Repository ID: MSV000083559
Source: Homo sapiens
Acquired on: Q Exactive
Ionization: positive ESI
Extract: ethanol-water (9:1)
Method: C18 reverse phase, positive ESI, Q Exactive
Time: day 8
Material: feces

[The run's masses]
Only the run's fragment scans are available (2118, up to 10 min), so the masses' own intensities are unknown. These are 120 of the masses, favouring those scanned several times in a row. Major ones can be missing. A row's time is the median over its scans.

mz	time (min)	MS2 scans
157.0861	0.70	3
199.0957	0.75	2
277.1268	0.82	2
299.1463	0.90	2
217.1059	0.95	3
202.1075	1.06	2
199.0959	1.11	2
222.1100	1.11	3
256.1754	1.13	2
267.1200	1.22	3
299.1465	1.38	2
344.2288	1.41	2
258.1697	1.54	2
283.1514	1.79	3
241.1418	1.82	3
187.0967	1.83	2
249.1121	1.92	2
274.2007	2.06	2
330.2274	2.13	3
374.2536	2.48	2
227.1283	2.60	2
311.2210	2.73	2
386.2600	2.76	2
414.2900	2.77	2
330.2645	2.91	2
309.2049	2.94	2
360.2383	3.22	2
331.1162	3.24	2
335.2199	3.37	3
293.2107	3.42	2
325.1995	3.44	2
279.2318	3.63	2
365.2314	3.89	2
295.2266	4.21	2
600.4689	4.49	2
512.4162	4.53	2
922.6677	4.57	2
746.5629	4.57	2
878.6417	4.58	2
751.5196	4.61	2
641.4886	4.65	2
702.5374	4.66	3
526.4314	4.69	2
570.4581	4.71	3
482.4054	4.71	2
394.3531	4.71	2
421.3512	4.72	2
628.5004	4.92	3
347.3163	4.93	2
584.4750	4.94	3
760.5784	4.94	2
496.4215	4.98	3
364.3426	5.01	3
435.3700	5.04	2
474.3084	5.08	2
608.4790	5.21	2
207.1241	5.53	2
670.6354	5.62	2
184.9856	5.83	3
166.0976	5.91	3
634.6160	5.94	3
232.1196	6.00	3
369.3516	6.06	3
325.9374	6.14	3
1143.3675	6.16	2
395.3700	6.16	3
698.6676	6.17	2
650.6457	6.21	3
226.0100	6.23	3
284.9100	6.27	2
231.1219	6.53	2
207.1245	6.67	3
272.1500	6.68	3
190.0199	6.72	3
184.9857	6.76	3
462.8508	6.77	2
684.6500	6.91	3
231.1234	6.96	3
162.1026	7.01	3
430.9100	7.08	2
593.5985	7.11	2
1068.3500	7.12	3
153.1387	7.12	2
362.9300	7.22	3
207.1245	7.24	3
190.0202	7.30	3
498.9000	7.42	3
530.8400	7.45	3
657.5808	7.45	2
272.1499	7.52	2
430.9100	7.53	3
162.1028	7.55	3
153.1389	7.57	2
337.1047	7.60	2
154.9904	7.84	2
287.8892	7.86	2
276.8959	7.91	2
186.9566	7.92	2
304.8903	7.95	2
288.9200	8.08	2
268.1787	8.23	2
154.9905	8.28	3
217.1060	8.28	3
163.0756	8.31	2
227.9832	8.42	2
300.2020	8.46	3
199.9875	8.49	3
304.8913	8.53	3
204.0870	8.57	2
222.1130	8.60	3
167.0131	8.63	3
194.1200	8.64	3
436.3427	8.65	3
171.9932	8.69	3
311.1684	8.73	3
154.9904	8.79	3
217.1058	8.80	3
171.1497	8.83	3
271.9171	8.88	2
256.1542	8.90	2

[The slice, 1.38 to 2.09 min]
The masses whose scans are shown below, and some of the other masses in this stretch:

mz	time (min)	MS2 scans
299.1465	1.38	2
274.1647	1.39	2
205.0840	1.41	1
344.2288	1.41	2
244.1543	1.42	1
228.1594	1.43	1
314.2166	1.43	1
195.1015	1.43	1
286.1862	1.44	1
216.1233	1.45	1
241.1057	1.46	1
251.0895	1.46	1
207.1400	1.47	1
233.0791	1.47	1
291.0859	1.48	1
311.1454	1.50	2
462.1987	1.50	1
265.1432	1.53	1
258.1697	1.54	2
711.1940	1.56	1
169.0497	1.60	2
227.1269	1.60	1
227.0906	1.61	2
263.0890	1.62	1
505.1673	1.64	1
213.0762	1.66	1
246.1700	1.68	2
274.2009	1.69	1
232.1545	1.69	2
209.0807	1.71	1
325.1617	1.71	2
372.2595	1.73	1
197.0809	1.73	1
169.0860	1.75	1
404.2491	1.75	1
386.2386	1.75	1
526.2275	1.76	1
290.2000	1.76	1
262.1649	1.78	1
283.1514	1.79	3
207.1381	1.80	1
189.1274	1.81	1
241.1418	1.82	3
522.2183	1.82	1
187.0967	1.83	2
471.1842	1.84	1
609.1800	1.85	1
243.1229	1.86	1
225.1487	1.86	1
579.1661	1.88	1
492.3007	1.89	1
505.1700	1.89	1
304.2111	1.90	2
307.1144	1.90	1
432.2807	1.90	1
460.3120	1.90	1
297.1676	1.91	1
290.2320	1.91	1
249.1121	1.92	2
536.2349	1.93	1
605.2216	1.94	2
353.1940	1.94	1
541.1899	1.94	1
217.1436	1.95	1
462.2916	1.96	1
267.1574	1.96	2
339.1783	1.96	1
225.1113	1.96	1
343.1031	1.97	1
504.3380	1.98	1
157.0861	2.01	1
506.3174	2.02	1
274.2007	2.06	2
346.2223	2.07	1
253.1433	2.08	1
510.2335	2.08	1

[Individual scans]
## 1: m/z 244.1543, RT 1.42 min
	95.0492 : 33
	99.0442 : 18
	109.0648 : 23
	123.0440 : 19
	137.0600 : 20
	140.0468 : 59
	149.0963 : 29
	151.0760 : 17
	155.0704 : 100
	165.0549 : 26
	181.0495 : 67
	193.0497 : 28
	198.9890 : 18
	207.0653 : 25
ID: Ion C12H22NO4+, likely [M+NH4]+ of C12H18O4; structure open. Estimated probability 0.80.
Fragment ions:
- 155.0704: C8H11O3+ loss of C4H11NO
- 151.0760: C9H11O2+
- 149.0963: C10H13O+
- 140.0468: C7H8O3+•
- 123.0440: C7H7O2+
- 109.0648: C7H9O+
- 99.0442: C5H7O2+
- 95.0492: C6H7O+

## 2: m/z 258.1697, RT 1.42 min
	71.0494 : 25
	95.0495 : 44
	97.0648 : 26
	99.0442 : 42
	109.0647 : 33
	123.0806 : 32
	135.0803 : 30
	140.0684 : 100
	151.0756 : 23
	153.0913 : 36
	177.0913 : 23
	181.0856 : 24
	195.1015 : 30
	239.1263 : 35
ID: Best ion formula, uncertain: C13H24NO4+. A better scan would help confirm this. Estimated probability 0.85.
Fragment ions:
- 195.1015: C11H15O3+
- 181.0856: C10H13O3+
- 177.0913: C11H13O2+
- 153.0913: C9H13O2+
- 135.0803: C9H11O+
- 123.0806: C8H11O+
- 109.0647: C7H9O+
- 99.0442: C5H7O2+
- 97.0648: C6H9O+
- 95.0495: C6H7O+
- 71.0494: C4H7O+

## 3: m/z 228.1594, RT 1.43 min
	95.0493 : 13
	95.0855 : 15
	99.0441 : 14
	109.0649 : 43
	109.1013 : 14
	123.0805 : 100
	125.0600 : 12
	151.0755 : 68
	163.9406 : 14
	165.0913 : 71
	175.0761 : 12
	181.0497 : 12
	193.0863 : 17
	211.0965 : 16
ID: Ion C12H22NO3+, likely [M+NH4]+ of C12H18O3; structure open. Estimated probability 0.91.
Fragment ions:
- 165.0913: C10H13O2+
- 151.0755: C9H11O2+
- 125.0600: C7H9O2+
- 123.0805: C8H11O+
- 109.1013: C8H13+
- 109.0649: C7H9O+
- 99.0441: C5H7O2+
- 95.0855: C7H11+
- 95.0493: C6H7O+

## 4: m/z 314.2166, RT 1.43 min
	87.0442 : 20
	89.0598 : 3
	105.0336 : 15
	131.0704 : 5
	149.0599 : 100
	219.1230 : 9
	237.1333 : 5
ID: Best ion formula, uncertain: C13H32NO7+. A better scan would help confirm this. Estimated probability 0.70.
Fragment ions:
- 237.1333: C10H21O6+
- 219.1230: C10H19O5+
- 149.0599: C9H9O2+
- 131.0704: C6H11O3+
- 105.0336: C7H5O+
- 87.0442: C4H7O2+
Ranked candidates for C13H28O7 [M+NH4]+:
- hexaethylene glycol monomethyl ether, COCCOCCOCCOCCOCCOCCO, p=0.29
- other, p=0.71

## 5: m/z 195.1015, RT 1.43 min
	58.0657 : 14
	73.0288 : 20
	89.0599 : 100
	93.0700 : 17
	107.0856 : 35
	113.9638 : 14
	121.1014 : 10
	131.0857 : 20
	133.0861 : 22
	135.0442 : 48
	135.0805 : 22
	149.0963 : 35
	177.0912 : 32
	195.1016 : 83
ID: Ion formula C11H15O3+; adduct and structure open. Estimated probability 1.00.
Fragment ions:
- 195.1016: C11H15O3+ precursor
- 177.0912: C11H13O2+ loss of H2O
- 149.0963: C10H13O+ loss of CH2O2
- 135.0805: C9H11O+ loss of C2H4O2
- 135.0442: C8H7O2+ loss of C3H8O
- 131.0857: C10H11+ loss of CH2O2 + H2O
- 121.1014: C9H13+ loss of C2H2O3
- 107.0856: C8H11+ loss of C3H4O3
- 93.0700: C7H9+
- 73.0288: C3H5O2+

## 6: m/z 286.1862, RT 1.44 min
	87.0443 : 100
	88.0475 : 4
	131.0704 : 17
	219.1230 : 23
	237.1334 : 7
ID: Ion C11H28NO7+, likely [M+NH4]+ of C11H24O7; structure open. Estimated probability 0.71.
Fragment ions:
- 237.1334: C10H21O6+
- 219.1230: C10H19O5+
- 131.0704: C6H11O3+
- 87.0443: C4H7O2+
Ranked candidates for C11H24O7 [M+NH4]+:
- COC(O)COCCOCCOCCOCCO, p=0.15
- other, p=0.85

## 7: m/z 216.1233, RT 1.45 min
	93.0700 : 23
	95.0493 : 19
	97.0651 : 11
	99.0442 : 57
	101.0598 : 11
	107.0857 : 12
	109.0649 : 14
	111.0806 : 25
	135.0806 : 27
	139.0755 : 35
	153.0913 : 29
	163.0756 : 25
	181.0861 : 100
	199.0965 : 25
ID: Ion C10H18NO4+, likely [M+NH4]+ of C10H14O4; structure open. Estimated probability 0.99.
Fragment ions:
- 199.0965: C10H15O4+ loss of NH3
- 181.0861: C10H13O3+ loss of H2O + NH3
- 163.0756: C10H11O2+ loss of 2 H2O + NH3
- 153.0913: C9H13O2+ loss of CH5NO2
- 139.0755: C8H11O2+ loss of C2H7NO2
- 135.0806: C9H11O+
- 111.0806: C7H11O+
- 109.0649: C7H9O+
- 107.0857: C8H11+
- 101.0598: C5H9O2+
- 99.0442: C5H7O2+
- 97.0651: C6H9O+
- 95.0493: C6H7O+
- 93.0700: C7H9+
Ranked candidates for C10H14O4 [M+NH4]+:
- 1-(2-methyl-5-oxooxolan-2-yl)pentane-1,4-dione, CC(=O)CCC(=O)C1(C)CCC(=O)O1, p=0.23
- CC1C2OC3(C)CC(=O)C1CC3(O)O2, p=0.03
- other, p=0.74

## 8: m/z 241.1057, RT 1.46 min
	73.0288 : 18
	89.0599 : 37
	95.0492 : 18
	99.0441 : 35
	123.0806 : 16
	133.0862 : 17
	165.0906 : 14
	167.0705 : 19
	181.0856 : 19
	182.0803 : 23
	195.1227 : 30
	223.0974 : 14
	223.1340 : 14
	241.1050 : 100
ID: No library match. No confident formula. Neutral losses: C2H4O2 to 181.0856. Low-mass fragments fit 89.0599 C4H9O2+, 73.0288 C3H5O2+.

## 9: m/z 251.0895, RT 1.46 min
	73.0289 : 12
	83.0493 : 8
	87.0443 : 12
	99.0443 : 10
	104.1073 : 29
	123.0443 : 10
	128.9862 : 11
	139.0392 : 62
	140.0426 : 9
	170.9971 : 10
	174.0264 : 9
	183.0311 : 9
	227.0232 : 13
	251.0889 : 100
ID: Best ion formula, uncertain: C11H16NaO5+. A better scan would help confirm this. Estimated probability 0.69.
Fragment ions:
- 251.0889: C11H16NaO5+ precursor
- 139.0392: C7H7O3+
- 123.0443: C7H7O2+
- 99.0443: C5H7O2+
- 87.0443: C4H7O2+
- 83.0493: C5H7O+
- 73.0289: C3H5O2+

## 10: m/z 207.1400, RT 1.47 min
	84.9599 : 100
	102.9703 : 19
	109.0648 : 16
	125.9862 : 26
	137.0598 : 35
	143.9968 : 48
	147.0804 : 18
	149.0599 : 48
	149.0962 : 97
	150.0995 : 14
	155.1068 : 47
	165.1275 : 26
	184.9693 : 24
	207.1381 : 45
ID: Ion C13H19O2+, likely [M+H]+ of C13H18O2; structure open. Estimated probability 0.91.
Fragment ions:
- 207.1381: C13H19O2+ precursor
- 165.1275: C11H17O+ loss of C2H2O
- 155.1068: C9H15O2+ loss of C4H4
- 149.0962: C10H13O+ loss of C3H6O
- 149.0599: C9H9O2+ loss of C4H10
- 147.0804: C10H11O+ loss of C3H8O
- 137.0598: C8H9O2+ loss of C5H10
- 109.0648: C7H9O+ loss of C6H10O

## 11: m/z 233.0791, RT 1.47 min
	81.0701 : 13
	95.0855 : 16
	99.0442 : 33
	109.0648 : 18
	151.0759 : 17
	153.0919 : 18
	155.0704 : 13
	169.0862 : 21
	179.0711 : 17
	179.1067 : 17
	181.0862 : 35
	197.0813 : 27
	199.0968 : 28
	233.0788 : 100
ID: Best ion formula, uncertain: C11H14NaO4+. A better scan would help confirm this. Estimated probability 0.85.
Fragment ions:
- 233.0788: C11H14NaO4+ precursor
- 197.0813: C10H13O4+ loss of CHNa
- 181.0862: C10H13O3+ loss of CHNaO
- 179.0711: C10H11O3+ loss of CH3NaO
- 169.0862: C9H13O3+ loss of C2HNaO
- 155.0704: C8H11O3+ loss of C3H3NaO
- 153.0919: C9H13O2+ loss of C2HNaO2
- 151.0759: C9H11O2+ loss of C2H3NaO2
- 109.0648: C7H9O+
- 99.0442: C5H7O2+
- 95.0855: C7H11+
- 81.0701: C6H9+

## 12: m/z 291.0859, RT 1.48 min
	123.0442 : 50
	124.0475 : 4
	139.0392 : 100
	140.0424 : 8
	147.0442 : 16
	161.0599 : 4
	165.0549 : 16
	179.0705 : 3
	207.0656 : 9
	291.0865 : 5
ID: [M+H]+, C15H14O6, Oc1cc(O)c2c(c1)OC(c1ccc(O)c(O)c1)C(O)C2, epicatechin [level 2] The isomer 3`,4,4`,5,7-Pentahydroxyflavan (Oc1cc(O)c2c(c1)OC(c1ccc(O)c(O)c1)CC2O) fits about as well.
Fragment ions:
- 291.0865: C15H15O6+ precursor
- 207.0656: C11H11O4+ loss of C4H4O2
- 179.0705: C10H11O3+
- 165.0549: C9H9O3+
- 161.0599: C10H9O2+
- 147.0442: C9H7O2+
- 139.0392: C7H7O3+
- 123.0442: C7H7O2+

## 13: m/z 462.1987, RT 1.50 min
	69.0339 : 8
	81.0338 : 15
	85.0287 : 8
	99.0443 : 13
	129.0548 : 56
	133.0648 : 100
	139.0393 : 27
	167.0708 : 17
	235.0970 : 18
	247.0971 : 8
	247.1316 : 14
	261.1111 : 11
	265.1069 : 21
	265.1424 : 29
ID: Ion C20H32NO11+, likely [M+NH4]+ of C20H28O11; structure open. Estimated probability 0.93.
Fragment ions:
- 265.1424: C15H21O4+
- 265.1069: C14H17O5+
- 247.1316: C15H19O3+
- 247.0971: C14H15O4+
- 235.0970: C13H15O4+
- 167.0708: C9H11O3+
- 139.0393: C7H7O3+
- 133.0648: C9H9O+
- 129.0548: C6H9O3+
- 99.0443: C5H7O2+
- 85.0287: C4H5O2+
- 81.0338: C5H5O+
- 69.0339: C4H5O+

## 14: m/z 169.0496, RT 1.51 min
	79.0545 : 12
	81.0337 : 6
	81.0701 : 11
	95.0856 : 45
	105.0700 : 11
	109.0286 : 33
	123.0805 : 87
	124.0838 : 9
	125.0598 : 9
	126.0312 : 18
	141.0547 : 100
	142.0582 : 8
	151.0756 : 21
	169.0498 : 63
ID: Ion C8H9O4+, likely [M+H]+ of C8H8O4; structure open. Estimated probability 0.96.
Fragment ions:
- 169.0498: C8H9O4+ precursor
- 141.0547: C7H9O3+ loss of CO
- 126.0312: C6H6O3+•
- 125.0598: C7H9O2+ loss of CO2
- 109.0286: C6H5O2+ loss of C2H4O2
- 81.0701: C6H9+ loss of C2O4
- 81.0337: C5H5O+ loss of C3H4O3
- 79.0545: C6H7+ loss of C2H2O4
Ranked candidates for C8H8O4 [M+H]+:
- 2,6-Dimethoxyquinone, COC1=CC(=O)C=C(OC)C1=O, p=0.18
- 2,5-Dimethoxy-1,4-benzoquinone, COC1=CC(=O)C(OC)=CC1=O, p=0.14
- 4,5-dimethoxycyclohexa-3,5-diene-1,2-dione, COC1=CC(=O)C(=O)C=C1OC, p=0.05
- 3,5-dimethoxycyclohexa-3,5-diene-1,2-dione, COC1=CC(=O)C(=O)C(OC)=C1, p=0.04
- other, p=0.59

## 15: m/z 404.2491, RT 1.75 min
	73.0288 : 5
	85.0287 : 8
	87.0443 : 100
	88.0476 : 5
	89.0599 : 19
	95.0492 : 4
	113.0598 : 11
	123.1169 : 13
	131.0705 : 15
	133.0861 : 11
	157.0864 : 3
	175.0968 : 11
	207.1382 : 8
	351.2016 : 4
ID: Ion formula C16H38NO10+; adduct and structure open. Another ion of the same compound would help confirm this. Estimated probability 0.93.
Fragment ions:
- 351.2016: C16H31O8+ loss of 2 H2O + NH3
- 207.1382: C13H19O2+
- 175.0968: C8H15O4+
- 133.0861: C6H13O3+
- 131.0705: C6H11O3+
- 123.1169: C9H15+
- 113.0598: C6H9O2+
- 89.0599: C4H9O2+
- 87.0443: C4H7O2+
- 85.0287: C4H5O2+
- 73.0288: C3H5O2+

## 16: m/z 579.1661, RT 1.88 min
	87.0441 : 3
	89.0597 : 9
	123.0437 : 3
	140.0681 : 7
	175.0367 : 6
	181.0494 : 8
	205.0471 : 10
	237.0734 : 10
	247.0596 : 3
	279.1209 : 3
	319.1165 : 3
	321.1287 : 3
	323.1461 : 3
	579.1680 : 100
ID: Best ion formula, uncertain: C25H32NaO14+. Estimated probability 0.70.
Fragment ions:
- 579.1680: C25H32NaO14+ precursor
- 323.1461: C15H24NaO6+
- 279.1209: C13H20NaO5+
- 237.0734: C10H14NaO5+
- 205.0471: C9H10NaO4+
- 181.0494: C9H9O4+
- 175.0367: C8H8NaO3+
- 123.0437: C7H7O2+
- 89.0597: C4H9O2+
- 87.0441: C4H7O2+

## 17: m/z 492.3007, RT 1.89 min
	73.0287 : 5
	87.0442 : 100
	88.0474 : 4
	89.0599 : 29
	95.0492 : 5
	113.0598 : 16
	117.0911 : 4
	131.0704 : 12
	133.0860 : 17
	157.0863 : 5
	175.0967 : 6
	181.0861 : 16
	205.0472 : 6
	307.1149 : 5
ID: [M+NH4]+ of C20H42O12; a weak lead is OCCOCCOCCOCCOCCOOCCOCCOCCOCCOCCO or something close to it. Estimated probability 0.52. Class: Organooxygen compounds.
Fragment ions:
- 181.0861: C10H13O3+
- 175.0967: C8H15O4+
- 157.0863: C8H13O3+
- 133.0860: C6H13O3+
- 131.0704: C6H11O3+
- 113.0598: C6H9O2+
- 95.0492: C6H7O+
- 89.0599: C4H9O2+
- 87.0442: C4H7O2+
- 73.0287: C3H5O2+
Ranked candidates for C20H42O12 [M+NH4]+:
- OCCOCCOCCOCCOCCOOCCOCCOCCOCCOCCO, p=0.20
- other, p=0.80

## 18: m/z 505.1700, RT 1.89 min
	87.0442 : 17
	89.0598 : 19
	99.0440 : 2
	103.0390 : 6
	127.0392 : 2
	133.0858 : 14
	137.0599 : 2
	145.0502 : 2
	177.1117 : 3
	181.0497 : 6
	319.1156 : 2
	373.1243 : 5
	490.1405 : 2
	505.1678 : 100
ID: Best ion formula, uncertain: C23H30NaO11+. Another ion of the same compound would help confirm this. Estimated probability 0.70.
Fragment ions:
- 505.1678: C23H30NaO11+ precursor
- 373.1243: C18H22NaO7+
- 319.1156: C15H20NaO6+
- 181.0497: C9H9O4+
- 177.1117: C8H17O4+
- 145.0502: C6H9O4+
- 137.0599: C8H9O2+
- 133.0858: C6H13O3+
- 127.0392: C6H7O3+
- 103.0390: C4H7O3+
- 99.0440: C5H7O2+
- 89.0598: C4H9O2+
- 87.0442: C4H7O2+

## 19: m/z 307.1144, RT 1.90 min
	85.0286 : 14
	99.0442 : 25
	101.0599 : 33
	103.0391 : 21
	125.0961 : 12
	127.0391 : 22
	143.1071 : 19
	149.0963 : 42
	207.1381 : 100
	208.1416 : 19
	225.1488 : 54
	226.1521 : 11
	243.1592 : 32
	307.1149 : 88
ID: Ion C14H20NaO6+, likely [M+Na]+ of C14H20O6; structure open. Another ion of the same compound would help confirm this. Estimated probability 0.71.
Fragment ions:
- 307.1149: C14H20NaO6+ precursor
- 149.0963: C10H13O+
- 143.1071: C8H15O2+
- 127.0391: C6H7O3+
- 125.0961: C8H13O+
- 103.0391: C4H7O3+
- 101.0599: C5H9O2+
- 99.0442: C5H7O2+
- 85.0286: C4H5O2+

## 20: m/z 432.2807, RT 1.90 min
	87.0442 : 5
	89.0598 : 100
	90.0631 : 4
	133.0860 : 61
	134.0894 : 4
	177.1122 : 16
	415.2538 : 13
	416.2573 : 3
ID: Likely Nonaethylene glycol, OCCOCCOCCOCCOCCOCCOCCOCCOCCO (C18H38O10, [M+NH4]+). Estimated probability 0.88.
Fragment ions:
- 415.2538: C18H39O10+ loss of NH3
- 177.1122: C8H17O4+ (*CCOCCOCCOCCO)
- 133.0860: C6H13O3+ (*CCOCCOCCO)
- 89.0598: C4H9O2+ (*CCOCCO)
- 87.0442: C4H7O2+
Ranked candidates for C18H38O10 [M+NH4]+:
- Nonaethylene glycol, OCCOCCOCCOCCOCCOCCOCCOCCOCCO, p=0.88
- other, p=0.12

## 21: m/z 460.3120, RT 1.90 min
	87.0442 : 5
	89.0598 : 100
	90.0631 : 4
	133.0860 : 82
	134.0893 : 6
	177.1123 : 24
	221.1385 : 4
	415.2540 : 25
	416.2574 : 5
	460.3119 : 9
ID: Tentatively PEG-10EO, CCOCCOCCOCCOCCOCCOCCOCCOCCOCCO (C20H42O10, [M+NH4]+). Estimated probability 0.55. Class: Organooxygen compounds.
Fragment ions:
- 460.3119: C20H46NO10+ precursor
- 415.2540: C18H39O10+ loss of C2H7N
- 177.1123: C8H17O4+
- 133.0860: C6H13O3+
- 89.0598: C4H9O2+
- 87.0442: C4H7O2+
Ranked candidates for C20H42O10 [M+NH4]+:
- PEG-10EO, CCOCCOCCOCCOCCOCCOCCOCCOCCOCCO, p=0.55
- other, p=0.45

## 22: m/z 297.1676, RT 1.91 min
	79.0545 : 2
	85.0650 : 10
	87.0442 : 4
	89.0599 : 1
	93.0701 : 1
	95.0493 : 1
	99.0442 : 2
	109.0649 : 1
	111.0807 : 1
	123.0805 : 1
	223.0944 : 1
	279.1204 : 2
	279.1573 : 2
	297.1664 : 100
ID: Best ion formula, uncertain: C14H26NaO5+. Estimated probability 0.59.
Fragment ions:
- 297.1664: C14H26NaO5+ precursor
- 279.1573: C14H24NaO4+ loss of H2O
- 223.0944: C10H16NaO4+ loss of C4H10O
- 123.0805: C8H11O+
- 111.0807: C7H11O+
- 109.0649: C7H9O+
- 99.0442: C5H7O2+
- 95.0493: C6H7O+
- 93.0701: C7H9+
- 89.0599: C4H9O2+
- 87.0442: C4H7O2+
- 85.0650: C5H9O+
- 79.0545: C6H7+

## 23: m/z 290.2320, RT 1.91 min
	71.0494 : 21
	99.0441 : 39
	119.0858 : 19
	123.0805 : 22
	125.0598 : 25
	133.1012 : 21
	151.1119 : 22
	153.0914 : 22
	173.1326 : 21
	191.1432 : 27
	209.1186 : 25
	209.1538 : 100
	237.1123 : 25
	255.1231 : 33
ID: Best ion formula, uncertain: C15H32NO4+. Estimated probability 0.61.
Fragment ions:
- 209.1538: C13H21O2+
- 191.1432: C13H19O+
- 173.1326: C13H17+
- 153.0914: C9H13O2+
- 151.1119: C10H15O+
- 133.1012: C10H13+
- 125.0598: C7H9O2+
- 123.0805: C8H11O+
- 119.0858: C9H11+
- 99.0441: C5H7O2+
- 71.0494: C4H7O+

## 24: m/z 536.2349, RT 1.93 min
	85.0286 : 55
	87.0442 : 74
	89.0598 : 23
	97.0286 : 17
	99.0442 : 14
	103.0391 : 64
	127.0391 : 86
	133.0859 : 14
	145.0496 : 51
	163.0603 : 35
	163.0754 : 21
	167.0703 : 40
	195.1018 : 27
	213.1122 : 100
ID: Ion C23H38NO13+, likely [M+NH4]+ of C23H34O13; structure open. Estimated probability 0.85.
Fragment ions:
- 213.1122: C11H17O4+
- 195.1018: C11H15O3+
- 167.0703: C9H11O3+
- 163.0754: C10H11O2+
- 163.0603: C6H11O5+
- 145.0496: C6H9O4+
- 133.0859: C6H13O3+
- 127.0391: C6H7O3+
- 103.0391: C4H7O3+
- 99.0442: C5H7O2+
- 97.0286: C5H5O2+
- 89.0598: C4H9O2+
- 87.0442: C4H7O2+
- 85.0286: C4H5O2+

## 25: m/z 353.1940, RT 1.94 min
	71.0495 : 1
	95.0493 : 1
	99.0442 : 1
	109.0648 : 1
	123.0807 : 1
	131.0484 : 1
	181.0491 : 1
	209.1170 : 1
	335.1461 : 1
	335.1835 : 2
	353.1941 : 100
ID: Best ion formula, uncertain: C17H30NaO6+. Estimated probability 0.83.
Fragment ions:
- 353.1941: C17H30NaO6+ precursor
- 335.1835: C17H28NaO5+ loss of H2O
- 209.1170: C12H17O3+
- 181.0491: C9H9O4+
- 131.0484: C9H7O+
- 123.0807: C8H11O+
- 109.0648: C7H9O+
- 99.0442: C5H7O2+
- 95.0493: C6H7O+
- 71.0495: C4H7O+

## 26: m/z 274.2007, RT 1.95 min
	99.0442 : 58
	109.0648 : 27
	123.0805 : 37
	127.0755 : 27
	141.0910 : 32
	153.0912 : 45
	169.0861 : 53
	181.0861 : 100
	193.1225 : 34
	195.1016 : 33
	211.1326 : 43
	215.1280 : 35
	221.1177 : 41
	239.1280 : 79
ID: Best ion formula, uncertain: C14H28NO4+. Estimated probability 0.81.
Fragment ions:
- 215.1280: C11H19O4+ loss of C3H9N
- 211.1326: C12H19O3+
- 193.1225: C12H17O2+
- 141.0910: C8H13O2+
- 127.0755: C7H11O2+
- 123.0805: C8H11O+
- 109.0648: C7H9O+
- 99.0442: C5H7O2+

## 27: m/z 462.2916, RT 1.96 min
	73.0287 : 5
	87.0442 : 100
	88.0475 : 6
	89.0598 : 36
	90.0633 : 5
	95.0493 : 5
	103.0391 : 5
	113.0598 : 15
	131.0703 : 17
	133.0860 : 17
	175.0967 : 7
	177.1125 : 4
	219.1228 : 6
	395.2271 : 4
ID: Ion C19H44NO11+, likely [M+NH4]+ of C19H40O11; structure open. Estimated probability 0.75.
Fragment ions:
- 219.1228: C10H19O5+
- 177.1125: C8H17O4+
- 175.0967: C8H15O4+
- 133.0860: C6H13O3+
- 131.0703: C6H11O3+
- 113.0598: C6H9O2+
- 103.0391: C4H7O3+
- 95.0493: C6H7O+
- 89.0598: C4H9O2+
- 87.0442: C4H7O2+
- 73.0287: C3H5O2+
Ranked candidates for C19H40O11 [M+NH4]+:
- COC(O)COCCOCCOCCOCCOCCOCCOCCOCCO, p=0.18
- OCCOCCOCCOCCOCCOCCOCCOCCOCCOCO, p=0.05
- other, p=0.77

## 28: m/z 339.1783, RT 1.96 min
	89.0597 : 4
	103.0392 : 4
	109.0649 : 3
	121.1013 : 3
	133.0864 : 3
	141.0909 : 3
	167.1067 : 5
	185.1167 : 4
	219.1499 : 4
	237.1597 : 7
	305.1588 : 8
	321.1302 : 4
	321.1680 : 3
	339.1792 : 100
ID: Best ion formula, uncertain: C18H27O6+. A better scan would help confirm this. Estimated probability 0.74.
Fragment ions:
- 339.1792: C18H27O6+ precursor
- 321.1680: C18H25O5+ loss of H2O
- 185.1167: C10H17O3+
- 167.1067: C10H15O2+
- 141.0909: C8H13O2+
- 133.0864: C6H13O3+
- 121.1013: C9H13+
- 109.0649: C7H9O+
- 103.0392: C4H7O3+
- 89.0597: C4H9O2+

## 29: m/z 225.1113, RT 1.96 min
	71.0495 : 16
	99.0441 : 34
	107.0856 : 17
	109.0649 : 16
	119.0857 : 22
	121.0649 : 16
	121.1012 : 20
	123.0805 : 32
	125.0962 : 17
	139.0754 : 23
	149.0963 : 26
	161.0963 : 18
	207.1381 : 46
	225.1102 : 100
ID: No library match. No confident formula. Neutral losses: CH2O2 + H2O to 161.0963. Low-mass fragments fit 121.1012 C9H13+, 119.0857 C9H11+, 107.0856 C8H11+.

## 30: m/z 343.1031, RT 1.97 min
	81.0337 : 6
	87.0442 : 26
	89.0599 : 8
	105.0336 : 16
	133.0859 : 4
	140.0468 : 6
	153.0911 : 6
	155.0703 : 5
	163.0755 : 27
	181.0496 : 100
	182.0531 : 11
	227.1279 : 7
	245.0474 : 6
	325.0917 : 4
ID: [M+H-H2O]+ of C15H20O10; a weak lead is COc1cc(C(=O)OCC2OC(O)C(O)C(O)C2O)cc(OC)c1O or something close to it. Estimated probability 0.54.
Fragment ions:
- 325.0917: C15H17O8+ loss of H2O
- 227.1279: C12H19O4+
- 181.0496: C9H9O4+
- 163.0755: C10H11O2+
- 155.0703: C8H11O3+
- 153.0911: C9H13O2+
- 133.0859: C6H13O3+
- 105.0336: C7H5O+
- 89.0599: C4H9O2+
- 87.0442: C4H7O2+
- 81.0337: C5H5O+

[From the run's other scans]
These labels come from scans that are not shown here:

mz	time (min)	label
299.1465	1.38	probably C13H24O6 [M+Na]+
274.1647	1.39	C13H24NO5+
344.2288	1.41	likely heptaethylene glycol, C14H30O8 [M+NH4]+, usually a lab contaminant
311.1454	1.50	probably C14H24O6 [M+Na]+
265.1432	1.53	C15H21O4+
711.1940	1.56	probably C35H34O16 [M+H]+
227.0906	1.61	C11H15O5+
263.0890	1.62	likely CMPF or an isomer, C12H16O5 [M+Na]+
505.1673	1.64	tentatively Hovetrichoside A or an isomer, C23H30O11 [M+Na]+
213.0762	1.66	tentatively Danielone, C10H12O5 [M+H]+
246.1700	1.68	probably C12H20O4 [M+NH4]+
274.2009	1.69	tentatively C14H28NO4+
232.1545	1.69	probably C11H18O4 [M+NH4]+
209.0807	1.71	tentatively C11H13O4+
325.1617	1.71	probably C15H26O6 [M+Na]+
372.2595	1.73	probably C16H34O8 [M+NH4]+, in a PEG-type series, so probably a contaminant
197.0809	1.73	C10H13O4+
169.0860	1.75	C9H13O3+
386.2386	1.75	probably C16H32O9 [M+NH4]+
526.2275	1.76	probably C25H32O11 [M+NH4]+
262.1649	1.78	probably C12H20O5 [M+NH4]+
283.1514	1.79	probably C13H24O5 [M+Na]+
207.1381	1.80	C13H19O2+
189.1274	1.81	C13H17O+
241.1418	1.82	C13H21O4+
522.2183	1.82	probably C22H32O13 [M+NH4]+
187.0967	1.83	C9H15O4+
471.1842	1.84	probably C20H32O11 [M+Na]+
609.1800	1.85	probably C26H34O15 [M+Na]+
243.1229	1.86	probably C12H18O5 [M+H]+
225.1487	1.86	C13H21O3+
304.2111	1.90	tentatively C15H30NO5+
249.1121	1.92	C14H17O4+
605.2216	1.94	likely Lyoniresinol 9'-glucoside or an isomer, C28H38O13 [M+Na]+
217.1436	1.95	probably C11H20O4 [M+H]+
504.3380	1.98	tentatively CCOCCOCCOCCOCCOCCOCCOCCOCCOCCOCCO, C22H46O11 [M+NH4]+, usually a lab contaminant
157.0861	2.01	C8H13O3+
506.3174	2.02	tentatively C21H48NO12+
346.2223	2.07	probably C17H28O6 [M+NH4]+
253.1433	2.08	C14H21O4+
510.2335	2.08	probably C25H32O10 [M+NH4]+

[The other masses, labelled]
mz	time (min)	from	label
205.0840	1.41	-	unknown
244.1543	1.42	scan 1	probably C12H18O4 [M+NH4]+
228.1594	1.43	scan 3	probably C12H18O3 [M+NH4]+
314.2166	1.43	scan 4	tentatively C13H32NO7+
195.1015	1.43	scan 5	C11H15O3+
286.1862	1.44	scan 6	probably C11H24O7 [M+NH4]+
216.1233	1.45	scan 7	probably C10H14O4 [M+NH4]+
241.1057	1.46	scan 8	unknown
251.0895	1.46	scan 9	tentatively C11H16NaO5+
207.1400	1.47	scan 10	probably C13H18O2 [M+H]+
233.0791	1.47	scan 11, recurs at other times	tentatively C11H14NaO4+ (perhaps background, or a peak's tail)
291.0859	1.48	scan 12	putatively epicatechin or an isomer, C15H14O6 [M+H]+
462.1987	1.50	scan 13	probably C20H28O11 [M+NH4]+
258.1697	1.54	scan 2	tentatively C13H24NO4+
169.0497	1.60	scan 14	probably C8H8O4 [M+H]+
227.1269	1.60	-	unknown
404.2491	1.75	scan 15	probably C16H38NO10+
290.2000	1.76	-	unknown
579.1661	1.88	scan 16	tentatively C25H32NaO14+
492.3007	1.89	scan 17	tentatively OCCOCCOCCOCCOCCOOCCOCCOCCOCCOCCO or an isomer, C20H42O12 [M+NH4]+, usually a lab contaminant
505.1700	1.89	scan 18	tentatively C23H30NaO11+
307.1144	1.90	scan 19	probably C14H20O6 [M+Na]+
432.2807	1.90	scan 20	likely Nonaethylene glycol, C18H38O10 [M+NH4]+, usually a lab contaminant
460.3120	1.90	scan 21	tentatively PEG-10EO, C20H42O10 [M+NH4]+, usually a lab contaminant
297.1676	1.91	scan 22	tentatively C14H26NaO5+
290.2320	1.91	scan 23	tentatively C15H32NO4+
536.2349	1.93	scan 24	probably C23H34O13 [M+NH4]+
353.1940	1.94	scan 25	tentatively C17H30NaO6+
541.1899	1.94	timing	probably [M+Na]+ of the molecule that gives 536.2349 (C23H34O13)
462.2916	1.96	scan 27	probably C19H40O11 [M+NH4]+
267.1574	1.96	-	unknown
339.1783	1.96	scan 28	tentatively C18H27O6+
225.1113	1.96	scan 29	unknown
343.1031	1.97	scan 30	tentatively COc1cc(C(=O)OCC2OC(O)C(O)C(O)C2O)cc(OC)c1O or an isomer, C15H20O10 [M+H-H2O]+
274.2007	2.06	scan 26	tentatively C14H28NO4+

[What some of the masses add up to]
- At 1.93 min, 2 masses probably come from one molecule, C23H34O13: 536.2349 [M+NH4]+ and 541.1899 [M+Na]+.